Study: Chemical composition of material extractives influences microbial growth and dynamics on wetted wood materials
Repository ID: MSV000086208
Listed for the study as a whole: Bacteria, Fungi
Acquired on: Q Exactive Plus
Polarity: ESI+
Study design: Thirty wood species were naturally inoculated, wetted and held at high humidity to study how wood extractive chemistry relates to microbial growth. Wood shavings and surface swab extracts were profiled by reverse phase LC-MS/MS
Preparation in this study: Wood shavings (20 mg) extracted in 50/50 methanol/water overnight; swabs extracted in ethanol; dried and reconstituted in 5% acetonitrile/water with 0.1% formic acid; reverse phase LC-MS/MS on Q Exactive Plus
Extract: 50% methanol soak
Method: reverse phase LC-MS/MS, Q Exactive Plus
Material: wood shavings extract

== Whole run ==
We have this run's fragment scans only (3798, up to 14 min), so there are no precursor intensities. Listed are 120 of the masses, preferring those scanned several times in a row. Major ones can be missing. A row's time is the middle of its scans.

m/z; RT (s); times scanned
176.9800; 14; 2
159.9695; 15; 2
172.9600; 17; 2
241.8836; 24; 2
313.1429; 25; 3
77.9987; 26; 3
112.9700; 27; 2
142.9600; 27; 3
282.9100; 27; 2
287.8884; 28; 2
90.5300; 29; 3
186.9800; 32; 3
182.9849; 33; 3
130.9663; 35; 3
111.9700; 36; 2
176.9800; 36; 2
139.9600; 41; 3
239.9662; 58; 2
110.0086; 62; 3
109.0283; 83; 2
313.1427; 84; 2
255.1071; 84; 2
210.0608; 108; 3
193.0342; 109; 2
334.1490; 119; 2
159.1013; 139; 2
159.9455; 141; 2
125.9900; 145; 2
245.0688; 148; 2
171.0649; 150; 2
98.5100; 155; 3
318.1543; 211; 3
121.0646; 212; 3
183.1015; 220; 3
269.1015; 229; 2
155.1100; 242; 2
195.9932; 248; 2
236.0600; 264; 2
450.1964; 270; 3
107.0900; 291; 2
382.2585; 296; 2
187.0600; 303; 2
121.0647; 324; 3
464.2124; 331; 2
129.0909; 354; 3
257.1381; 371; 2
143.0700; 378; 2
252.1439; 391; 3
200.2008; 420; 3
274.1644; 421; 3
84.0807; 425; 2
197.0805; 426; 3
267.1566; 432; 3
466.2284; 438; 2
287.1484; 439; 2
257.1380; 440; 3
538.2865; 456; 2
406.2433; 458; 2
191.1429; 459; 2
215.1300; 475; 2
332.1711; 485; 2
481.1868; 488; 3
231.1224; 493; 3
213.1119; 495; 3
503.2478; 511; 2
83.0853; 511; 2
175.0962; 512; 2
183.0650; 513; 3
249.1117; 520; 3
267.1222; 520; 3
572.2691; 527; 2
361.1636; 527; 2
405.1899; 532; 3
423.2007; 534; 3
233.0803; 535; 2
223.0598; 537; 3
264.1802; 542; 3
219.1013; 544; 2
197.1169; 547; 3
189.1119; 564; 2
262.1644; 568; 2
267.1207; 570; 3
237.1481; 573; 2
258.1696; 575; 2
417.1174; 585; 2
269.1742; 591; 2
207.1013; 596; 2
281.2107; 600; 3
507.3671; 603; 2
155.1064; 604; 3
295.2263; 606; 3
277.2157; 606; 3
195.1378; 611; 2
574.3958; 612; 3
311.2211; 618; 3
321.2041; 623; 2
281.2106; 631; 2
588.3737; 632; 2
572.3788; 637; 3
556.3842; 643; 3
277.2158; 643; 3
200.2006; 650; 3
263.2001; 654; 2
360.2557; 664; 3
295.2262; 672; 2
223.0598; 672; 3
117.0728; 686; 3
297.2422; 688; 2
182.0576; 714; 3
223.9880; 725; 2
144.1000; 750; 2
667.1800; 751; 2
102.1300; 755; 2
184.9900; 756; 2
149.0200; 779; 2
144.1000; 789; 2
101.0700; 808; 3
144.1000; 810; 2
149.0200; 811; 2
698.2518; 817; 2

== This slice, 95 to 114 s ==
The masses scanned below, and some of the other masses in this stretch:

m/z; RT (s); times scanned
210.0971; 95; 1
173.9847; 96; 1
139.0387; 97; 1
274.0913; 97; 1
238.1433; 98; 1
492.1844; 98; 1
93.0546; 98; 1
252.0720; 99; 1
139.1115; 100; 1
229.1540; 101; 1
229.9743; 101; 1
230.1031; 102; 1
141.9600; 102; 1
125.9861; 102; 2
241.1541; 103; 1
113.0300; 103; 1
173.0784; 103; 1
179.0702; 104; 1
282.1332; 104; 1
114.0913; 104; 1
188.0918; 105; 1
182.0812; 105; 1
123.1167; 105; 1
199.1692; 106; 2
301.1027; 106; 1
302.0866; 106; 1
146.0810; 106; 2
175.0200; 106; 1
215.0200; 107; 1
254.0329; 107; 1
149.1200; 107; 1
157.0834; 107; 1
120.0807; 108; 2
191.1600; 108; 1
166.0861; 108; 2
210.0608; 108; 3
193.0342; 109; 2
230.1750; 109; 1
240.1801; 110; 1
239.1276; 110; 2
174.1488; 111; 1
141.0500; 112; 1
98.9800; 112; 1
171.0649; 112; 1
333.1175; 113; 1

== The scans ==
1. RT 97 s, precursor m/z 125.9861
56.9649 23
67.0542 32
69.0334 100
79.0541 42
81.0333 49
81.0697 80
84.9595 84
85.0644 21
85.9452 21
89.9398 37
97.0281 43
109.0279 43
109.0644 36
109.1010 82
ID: No confident formula. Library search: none.

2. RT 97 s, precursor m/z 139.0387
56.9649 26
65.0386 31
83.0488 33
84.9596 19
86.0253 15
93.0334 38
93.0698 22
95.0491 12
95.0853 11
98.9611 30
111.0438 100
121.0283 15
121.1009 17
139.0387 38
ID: Likely formula C7H6O3 ([M+H]+, ion C7H7O3+).
Peak formulas, by exact mass: m/z 65.0386 C5H5+ (C2H2O3 lost); m/z 83.0488 C5H7O+ (C2O2 lost); m/z 93.0334 C6H5O+ (CH2O2 lost); m/z 95.0491 C6H7O+ (CO2 lost); m/z 111.0438 C6H7O2+ (CO lost); m/z 121.0283 C7H5O2+ (H2O lost); m/z 139.0387 C7H7O3+ (precursor)

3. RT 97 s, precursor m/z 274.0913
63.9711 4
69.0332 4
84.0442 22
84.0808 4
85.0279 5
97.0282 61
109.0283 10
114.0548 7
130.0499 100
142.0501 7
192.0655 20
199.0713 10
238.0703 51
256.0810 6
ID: Composition C11H16NO7+; not identified further.
Peak formulas, by exact mass: m/z 84.0442 C4H6NO+ (C7H10O6 lost); m/z 84.0808 C5H10N+ (C6H6O7 lost); m/z 85.0279 C4H5O2+ (C7H11NO5 lost); m/z 97.0282 C5H5O2+ (C6H11NO5 lost); m/z 109.0283 C6H5O2+ (C5H11NO5 lost); m/z 114.0548 C5H8NO2+ (C6H8O5 lost); m/z 130.0499 C5H8NO3+ (C6H8O4 lost); m/z 142.0501 C6H8NO3+ (C5H8O4 lost); m/z 192.0655 C10H10NO3+; m/z 238.0703 C11H12NO5+ (2 H2O lost); m/z 256.0810 C11H14NO6+ (H2O lost)
Chance of each structure for C11H17NO8 [M+H-H2O]+: N-Fructosyl pyroglutamate, O=C(O)C1CCC(=O)N1CC1(O)OC(CO)C(O)C1O: 12%; O=C(O)C1CCC(=O)N1CC1(O)OCC(O)C(O)C1O: 7%; O=C(CN1C(=O)CCC1C(=O)O)C(O)C(O)C(O)CO: 4%; not listed: 77%

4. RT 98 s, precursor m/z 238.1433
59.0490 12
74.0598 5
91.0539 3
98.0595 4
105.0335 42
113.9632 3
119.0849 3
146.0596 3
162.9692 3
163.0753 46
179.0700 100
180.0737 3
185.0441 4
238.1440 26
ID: Composition C13H20NO3+; not identified further.
Peak formulas, by exact mass: m/z 59.0490 C3H7O+ (C10H13NO2 lost); m/z 74.0598 C3H8NO+ (C10H12O2 lost); m/z 105.0335 C7H5O+ (C6H15NO2 lost); m/z 163.0753 C10H11O2+ (C3H9NO lost); m/z 179.0700 C10H11O3+ (C3H9N lost); m/z 238.1440 C13H20NO3+ (precursor)
Chance of each structure for C13H20NO3 [M]+: C[N+](C)(C)CC(O)CC(=O)Oc1ccccc1: 10%; not listed: 90%

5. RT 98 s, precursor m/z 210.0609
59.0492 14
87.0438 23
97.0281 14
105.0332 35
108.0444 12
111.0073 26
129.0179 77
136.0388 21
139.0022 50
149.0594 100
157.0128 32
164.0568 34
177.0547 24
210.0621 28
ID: Composition C6H12NO7+; not identified further.

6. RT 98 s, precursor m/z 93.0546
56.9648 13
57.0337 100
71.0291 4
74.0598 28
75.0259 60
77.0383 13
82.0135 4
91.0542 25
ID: Tentative composition C3H9O3+. The call may need more than this one scan. Much of the strong signal is not assigned to this ion.

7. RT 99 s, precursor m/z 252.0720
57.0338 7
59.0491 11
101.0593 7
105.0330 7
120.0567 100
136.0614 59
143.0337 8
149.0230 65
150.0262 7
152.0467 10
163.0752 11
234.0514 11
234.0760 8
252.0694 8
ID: By mass alone: 59.0491 C3H7O+, 57.0338 C3H5O+. No confident formula. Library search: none.

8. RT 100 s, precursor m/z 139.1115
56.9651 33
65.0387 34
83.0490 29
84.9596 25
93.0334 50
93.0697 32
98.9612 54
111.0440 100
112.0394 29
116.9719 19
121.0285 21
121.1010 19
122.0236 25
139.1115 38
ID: Composition C9H15O+; not identified further. Much of the strong signal is not assigned to this ion.

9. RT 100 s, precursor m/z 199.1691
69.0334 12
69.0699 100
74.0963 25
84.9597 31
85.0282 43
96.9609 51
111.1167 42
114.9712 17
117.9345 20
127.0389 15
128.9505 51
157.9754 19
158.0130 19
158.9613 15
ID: Tentative composition C12H23O2+. This scan alone may not settle the call. Much of the strong signal is not assigned to this ion.

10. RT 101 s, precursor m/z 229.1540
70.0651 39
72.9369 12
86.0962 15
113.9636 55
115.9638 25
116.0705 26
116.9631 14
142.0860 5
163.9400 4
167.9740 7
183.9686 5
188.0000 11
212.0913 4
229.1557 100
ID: Likely formula C11H20N2O3 ([M+H]+, ion C11H21N2O3+).

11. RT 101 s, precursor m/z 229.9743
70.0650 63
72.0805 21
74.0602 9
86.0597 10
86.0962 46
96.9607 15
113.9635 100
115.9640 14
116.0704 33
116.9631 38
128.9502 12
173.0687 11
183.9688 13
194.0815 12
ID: Mass differences fit CH2O2 to 183.9688. No confident formula. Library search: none.

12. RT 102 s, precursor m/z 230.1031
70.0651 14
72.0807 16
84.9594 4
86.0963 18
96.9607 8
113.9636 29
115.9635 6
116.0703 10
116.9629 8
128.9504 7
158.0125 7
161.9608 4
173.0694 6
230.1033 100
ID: By mass alone: 116.0703 C5H10NO2+, 86.0963 C5H12N+, 72.0807 C4H10N+, 70.0651 C4H8N+. Often a marker: 86.0963 (leucine or isoleucine immonium), 70.0651 (proline immonium); isomers are possible. No confident formula. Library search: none.

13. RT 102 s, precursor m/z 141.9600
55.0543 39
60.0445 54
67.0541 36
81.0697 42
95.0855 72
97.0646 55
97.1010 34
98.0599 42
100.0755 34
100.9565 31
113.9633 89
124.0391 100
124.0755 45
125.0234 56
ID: No confident formula. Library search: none.

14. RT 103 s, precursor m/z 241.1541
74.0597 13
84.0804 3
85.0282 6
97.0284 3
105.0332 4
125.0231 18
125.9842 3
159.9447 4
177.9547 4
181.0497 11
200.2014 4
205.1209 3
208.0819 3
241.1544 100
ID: Tentative composition C12H21N2O3+.
Peak formulas, by exact mass: m/z 74.0597 C3H8NO+ (C9H13NO2 lost); m/z 84.0804 C5H10N+ (C7H11NO3 lost); m/z 85.0282 C4H5O2+ (C8H16N2O lost); m/z 97.0284 C5H5O2+ (C7H16N2O lost); m/z 105.0332 C7H5O+; m/z 125.0231 C6H5O3+ (C6H16N2 lost); m/z 241.1544 C12H21N2O3+ (precursor)

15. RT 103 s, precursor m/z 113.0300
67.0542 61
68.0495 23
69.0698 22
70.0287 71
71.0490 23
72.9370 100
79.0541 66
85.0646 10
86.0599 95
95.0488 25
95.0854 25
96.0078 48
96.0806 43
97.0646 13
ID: By mass alone: 68.0495 C4H6N+, 67.0542 C5H7+. No confident formula. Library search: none.

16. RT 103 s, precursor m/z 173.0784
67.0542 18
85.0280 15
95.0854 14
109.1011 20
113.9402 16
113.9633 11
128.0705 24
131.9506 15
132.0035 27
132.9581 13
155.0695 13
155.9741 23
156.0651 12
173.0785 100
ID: Tentative composition C6H14NaO4+. The call may need more than this one scan. Much of the strong signal is not assigned to this ion.

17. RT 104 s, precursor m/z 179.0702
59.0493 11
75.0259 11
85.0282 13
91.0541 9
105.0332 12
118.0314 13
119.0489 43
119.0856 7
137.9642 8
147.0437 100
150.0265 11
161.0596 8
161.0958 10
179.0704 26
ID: Composition C10H11O3+; not identified further.
Peak formulas, by exact mass: m/z 59.0493 C3H7O+ (C7H4O2 lost); m/z 85.0282 C4H5O2+ (C6H6O lost); m/z 91.0541 C7H7+ (C3H4O3 lost); m/z 105.0332 C7H5O+ (C3H6O2 lost); m/z 119.0489 C8H7O+ (C2H4O2 lost); m/z 147.0437 C9H7O2+ (CH4O lost); m/z 161.0596 C10H9O2+ (H2O lost); m/z 179.0704 C10H11O3+ (precursor)

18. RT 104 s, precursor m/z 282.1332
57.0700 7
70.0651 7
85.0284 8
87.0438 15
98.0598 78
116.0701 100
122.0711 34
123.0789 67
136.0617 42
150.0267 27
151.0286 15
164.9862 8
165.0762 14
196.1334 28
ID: Likely formula C14H19NO5 ([M+H]+, ion C14H20NO5+).
Peak formulas, by exact mass: m/z 57.0700 C4H9+; m/z 70.0651 C4H8N+; m/z 85.0284 C4H5O2+ (C10H15NO3 lost); m/z 87.0438 C4H7O2+ (C10H13NO3 lost); m/z 98.0598 C5H8NO+ (C9H12O4 lost); m/z 116.0701 C5H10NO2+ (C9H10O3 lost); m/z 165.0762 C6H13O5+ (C8H7N lost); m/z 196.1334 C11H18NO2+ (C3H2O3 lost)
Chance of each structure for C14H19NO5 [M+H]+: COC1OC2COC(c3ccccc3)OC2C(O)C1N: 26%; not listed: 74%

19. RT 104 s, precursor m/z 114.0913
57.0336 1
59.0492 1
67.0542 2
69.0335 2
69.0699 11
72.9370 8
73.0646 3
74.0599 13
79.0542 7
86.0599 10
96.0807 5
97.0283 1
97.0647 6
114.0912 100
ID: Composition C6H12NO+; not identified further.
Peak formulas, by exact mass: m/z 57.0336 C3H5O+ (C3H7N lost); m/z 59.0492 C3H7O+ (C3H5N lost); m/z 67.0542 C5H7+ (CH5NO lost); m/z 69.0335 C4H5O+ (C2H7N lost); m/z 69.0699 C5H9+ (CH3NO lost); m/z 73.0646 C4H9O+ (C2H3N lost); m/z 74.0599 C3H8NO+ (C3H4 lost); m/z 79.0542 C6H7+ (H2O + NH3 lost); m/z 86.0599 C4H8NO+ (C2H4 lost); m/z 96.0807 C6H10N+ (H2O lost); m/z 97.0647 C6H9O+ (NH3 lost); m/z 114.0912 C6H12NO+ (precursor)

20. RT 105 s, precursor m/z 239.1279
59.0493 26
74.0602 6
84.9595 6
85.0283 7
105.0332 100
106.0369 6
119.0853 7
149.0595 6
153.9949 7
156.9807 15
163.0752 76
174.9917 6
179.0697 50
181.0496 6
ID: Likely formula C13H18O4 ([M+H]+, ion C13H19O4+).
Peak formulas, by exact mass: m/z 59.0493 C3H7O+ (C10H12O3 lost); m/z 85.0283 C4H5O2+ (C9H14O2 lost); m/z 105.0332 C7H5O+ (C6H14O3 lost); m/z 119.0853 C9H11+ (C4H8O4 lost); m/z 149.0595 C9H9O2+ (C4H10O2 lost); m/z 163.0752 C10H11O2+ (C3H8O2 lost); m/z 179.0697 C10H11O3+ (C3H8O lost); m/z 181.0496 C9H9O4+ (C4H10 lost)
Chance of each structure for C13H18O4 [M+H]+: 2-[2-(2-methoxyethoxy)ethoxy]-1-phenylethanone, COCCOCCOCC(=O)c1ccccc1: 14%; 1-(2-hydroxypropoxy)propan-2-yl benzoate, CC(O)COCC(C)OC(=O)c1ccccc1: 9%; not listed: 77%

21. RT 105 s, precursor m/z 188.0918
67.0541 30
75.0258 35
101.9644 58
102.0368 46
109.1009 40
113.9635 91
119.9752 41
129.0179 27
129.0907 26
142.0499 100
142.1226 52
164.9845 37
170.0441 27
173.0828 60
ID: Likely formula C8H13NO4 ([M+H]+, ion C8H14NO4+). Much of the strong signal is not assigned to this ion.

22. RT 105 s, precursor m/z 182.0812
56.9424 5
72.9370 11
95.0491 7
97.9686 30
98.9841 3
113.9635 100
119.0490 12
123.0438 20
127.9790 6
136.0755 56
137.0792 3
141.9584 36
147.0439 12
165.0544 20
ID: Composition C9H12NO3+; not identified further. Much of the strong signal is not assigned to this ion.

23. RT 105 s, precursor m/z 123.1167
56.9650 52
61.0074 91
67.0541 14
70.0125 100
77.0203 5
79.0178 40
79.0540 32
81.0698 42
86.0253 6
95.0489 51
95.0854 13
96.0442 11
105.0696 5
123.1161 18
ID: Tentative composition C9H15+. The call may need more than this one scan.

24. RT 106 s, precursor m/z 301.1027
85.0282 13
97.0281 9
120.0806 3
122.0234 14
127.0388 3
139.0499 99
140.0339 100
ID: Likely formula C12H16N2O7 ([M+H]+, ion C12H17N2O7+).
Peak formulas, by exact mass: m/z 85.0282 C4H5O2+; m/z 97.0281 C5H5O2+; m/z 122.0234 C6H4NO2+ (C6H13NO5 lost); m/z 139.0499 C6H7N2O2+ (C6H10O5 lost); m/z 140.0339 C6H6NO3+ (C6H11NO4 lost)

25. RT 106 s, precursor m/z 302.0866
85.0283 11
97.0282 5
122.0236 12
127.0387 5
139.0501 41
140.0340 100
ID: Likely formula C12H15NO8 ([M+H]+, ion C12H16NO8+).
Peak formulas, by exact mass: m/z 85.0283 C4H5O2+; m/z 97.0282 C5H5O2+; m/z 122.0236 C6H4NO2+ (C6H12O6 lost); m/z 127.0387 C6H7O3+ (C6H9NO5 lost); m/z 140.0340 C6H6NO3+ (C6H10O5 lost)
Chance of each structure for C12H15NO8 [M+H]+: O=C(O)c1cn(C2OC(CO)C(O)C(O)C2O)ccc1=O (in silico): 10%; O=C(O)c1cnccc1OC1OC(CO)C(O)C(O)C1O: 7%; not listed: 83%

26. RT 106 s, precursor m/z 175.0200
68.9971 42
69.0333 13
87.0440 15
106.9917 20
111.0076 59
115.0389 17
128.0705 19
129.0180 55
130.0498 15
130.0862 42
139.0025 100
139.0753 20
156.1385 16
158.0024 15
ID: No confident formula. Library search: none.

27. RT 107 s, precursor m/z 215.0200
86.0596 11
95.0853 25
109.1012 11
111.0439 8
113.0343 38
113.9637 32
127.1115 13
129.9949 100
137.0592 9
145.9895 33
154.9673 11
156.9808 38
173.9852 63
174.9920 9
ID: By mass alone: 113.0343 C4H5N2O2+, 111.0439 C6H7O2+. No confident formula. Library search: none.

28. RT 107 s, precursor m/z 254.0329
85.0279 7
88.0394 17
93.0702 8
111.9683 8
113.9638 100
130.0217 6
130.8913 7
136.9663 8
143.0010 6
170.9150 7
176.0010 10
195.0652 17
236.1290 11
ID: By mass alone: 93.0702 C7H9+, 88.0394 C3H6NO2+, 85.0279 C4H5O2+. Candidate ion formulas, none certain: C7H12NO7S+ 0.17. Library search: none.

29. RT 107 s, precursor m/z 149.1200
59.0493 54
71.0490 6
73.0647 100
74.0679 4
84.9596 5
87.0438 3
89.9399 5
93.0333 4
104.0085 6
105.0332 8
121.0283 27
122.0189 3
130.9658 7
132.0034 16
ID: No confident formula. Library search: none.

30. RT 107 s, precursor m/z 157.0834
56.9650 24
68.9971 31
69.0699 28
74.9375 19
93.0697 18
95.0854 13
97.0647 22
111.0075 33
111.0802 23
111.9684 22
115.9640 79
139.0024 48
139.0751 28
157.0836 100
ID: Composition C6H14NaO3+; not identified further. Another ion of the same compound would help confirm this. Much of the strong signal is not assigned to this ion.

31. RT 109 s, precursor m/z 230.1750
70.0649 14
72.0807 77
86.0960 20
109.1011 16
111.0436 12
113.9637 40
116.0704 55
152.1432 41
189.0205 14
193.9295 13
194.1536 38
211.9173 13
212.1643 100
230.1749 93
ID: Composition C12H24NO3+; not identified further.
Peak formulas, by exact mass: m/z 70.0649 C4H8N+ (C8H16O3 lost); m/z 72.0807 C4H10N+ (C8H14O3 lost); m/z 86.0960 C5H12N+ (C7H12O3 lost); m/z 109.1011 C8H13+ (C4H11NO3 lost); m/z 111.0436 C6H7O2+; m/z 116.0704 C5H10NO2+ (C7H14O lost); m/z 152.1432 C10H18N+ (C2H6O3 lost); m/z 194.1536 C12H20NO+ (2 H2O lost); m/z 212.1643 C12H22NO2+ (H2O lost); m/z 230.1749 C12H24NO3+ (precursor)

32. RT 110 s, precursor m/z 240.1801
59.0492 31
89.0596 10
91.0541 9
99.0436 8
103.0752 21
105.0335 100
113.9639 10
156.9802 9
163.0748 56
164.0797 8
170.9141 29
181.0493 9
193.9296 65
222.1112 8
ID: Composition C10H26NO5+; not identified further.

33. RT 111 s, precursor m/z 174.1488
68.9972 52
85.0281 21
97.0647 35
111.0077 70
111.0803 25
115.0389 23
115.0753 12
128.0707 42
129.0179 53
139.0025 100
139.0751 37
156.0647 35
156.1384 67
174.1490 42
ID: Likely formula C9H19NO2 ([M+H]+, ion C9H20NO2+).

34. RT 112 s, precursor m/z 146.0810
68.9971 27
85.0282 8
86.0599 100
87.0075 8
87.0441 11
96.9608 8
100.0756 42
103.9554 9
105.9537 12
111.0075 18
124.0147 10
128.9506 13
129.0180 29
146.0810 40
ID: Likely formula C6H11NO3 ([M+H]+, ion C6H12NO3+).
Peak formulas, by exact mass: m/z 68.9971 C3HO2+; m/z 85.0282 C4H5O2+ (C2H7NO lost); m/z 86.0599 C4H8NO+ (C2H4O2 lost); m/z 87.0075 C3H3O3+ (C3H9N lost); m/z 87.0441 C4H7O2+ (C2H5NO lost); m/z 100.0756 C5H10NO+ (CH2O2 lost); m/z 146.0810 C6H12NO3+ (precursor)
Chance of each structure for C6H11NO3 [M+H]+: 4-acetamidobutanoate, CC(=O)NCCCC(=O)O: 18%; not listed: 82%

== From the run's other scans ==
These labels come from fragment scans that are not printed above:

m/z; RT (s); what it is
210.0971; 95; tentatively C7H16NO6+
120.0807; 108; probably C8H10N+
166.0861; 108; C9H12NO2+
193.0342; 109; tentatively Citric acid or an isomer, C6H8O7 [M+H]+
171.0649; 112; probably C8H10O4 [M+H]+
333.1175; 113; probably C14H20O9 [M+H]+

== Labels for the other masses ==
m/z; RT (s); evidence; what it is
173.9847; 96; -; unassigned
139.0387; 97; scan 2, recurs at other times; probably C7H6O3 [M+H]+ (perhaps background, or a peak's tail)
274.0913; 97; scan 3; C11H16NO7+
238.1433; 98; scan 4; C13H20NO3+
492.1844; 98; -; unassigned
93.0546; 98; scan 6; tentatively C3H9O3+ (the spectrum may be mixed)
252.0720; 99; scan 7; unassigned
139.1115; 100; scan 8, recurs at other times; probably C9H15O+ (the spectrum may be mixed) (perhaps background, or a peak's tail)
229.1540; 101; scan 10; probably C11H20N2O3 [M+H]+
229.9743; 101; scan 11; unassigned
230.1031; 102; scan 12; unassigned
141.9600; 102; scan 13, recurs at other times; unassigned (perhaps background, or a peak's tail)
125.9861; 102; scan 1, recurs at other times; unassigned (perhaps background, or a peak's tail)
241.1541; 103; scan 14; tentatively C12H21N2O3+
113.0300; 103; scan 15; unassigned
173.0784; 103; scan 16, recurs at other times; tentatively C6H14NaO4+ (the spectrum may be mixed) (perhaps background, or a peak's tail)
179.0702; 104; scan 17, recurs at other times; C10H11O3+ (perhaps background, or a peak's tail)
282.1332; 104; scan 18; probably C14H19NO5 [M+H]+
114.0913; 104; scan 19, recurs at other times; C6H12NO+ (perhaps background, or a peak's tail)
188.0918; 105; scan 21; probably C8H13NO4 [M+H]+ (the spectrum may be mixed)
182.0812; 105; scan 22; probably C9H12NO3+ (the spectrum may be mixed)
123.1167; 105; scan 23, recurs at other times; tentatively C9H15+ (perhaps background, or a peak's tail)
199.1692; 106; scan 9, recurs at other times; tentatively C12H23O2+ (the spectrum may be mixed) (perhaps background, or a peak's tail)
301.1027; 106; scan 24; probably C12H16N2O7 [M+H]+
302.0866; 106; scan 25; probably C12H15NO8 [M+H]+
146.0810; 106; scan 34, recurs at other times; probably C6H11NO3 [M+H]+ (perhaps background, or a peak's tail)
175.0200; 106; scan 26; unassigned
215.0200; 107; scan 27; unassigned
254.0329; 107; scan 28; unassigned
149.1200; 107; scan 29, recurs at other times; unassigned (perhaps background, or a peak's tail)
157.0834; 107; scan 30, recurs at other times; probably C6H14NaO3+ (the spectrum may be mixed) (perhaps background, or a peak's tail)
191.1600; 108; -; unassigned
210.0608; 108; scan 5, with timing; probably [M+NH4]+ of the molecule that gives 193.0342 (tentatively Citric acid or an isomer)
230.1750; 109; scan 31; C12H24NO3+
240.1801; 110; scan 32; probably C10H26NO5+
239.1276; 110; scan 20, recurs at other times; probably C13H18O4 [M+H]+ (perhaps background, or a peak's tail)
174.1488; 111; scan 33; probably C9H19NO2 [M+H]+
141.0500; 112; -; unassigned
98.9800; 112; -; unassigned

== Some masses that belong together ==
- At 109 s, 2 masses probably come from one molecule, tentatively Citric acid or an isomer (C6H8O7): 193.0342 [M+H]+ and 210.0608 [M+NH4]+.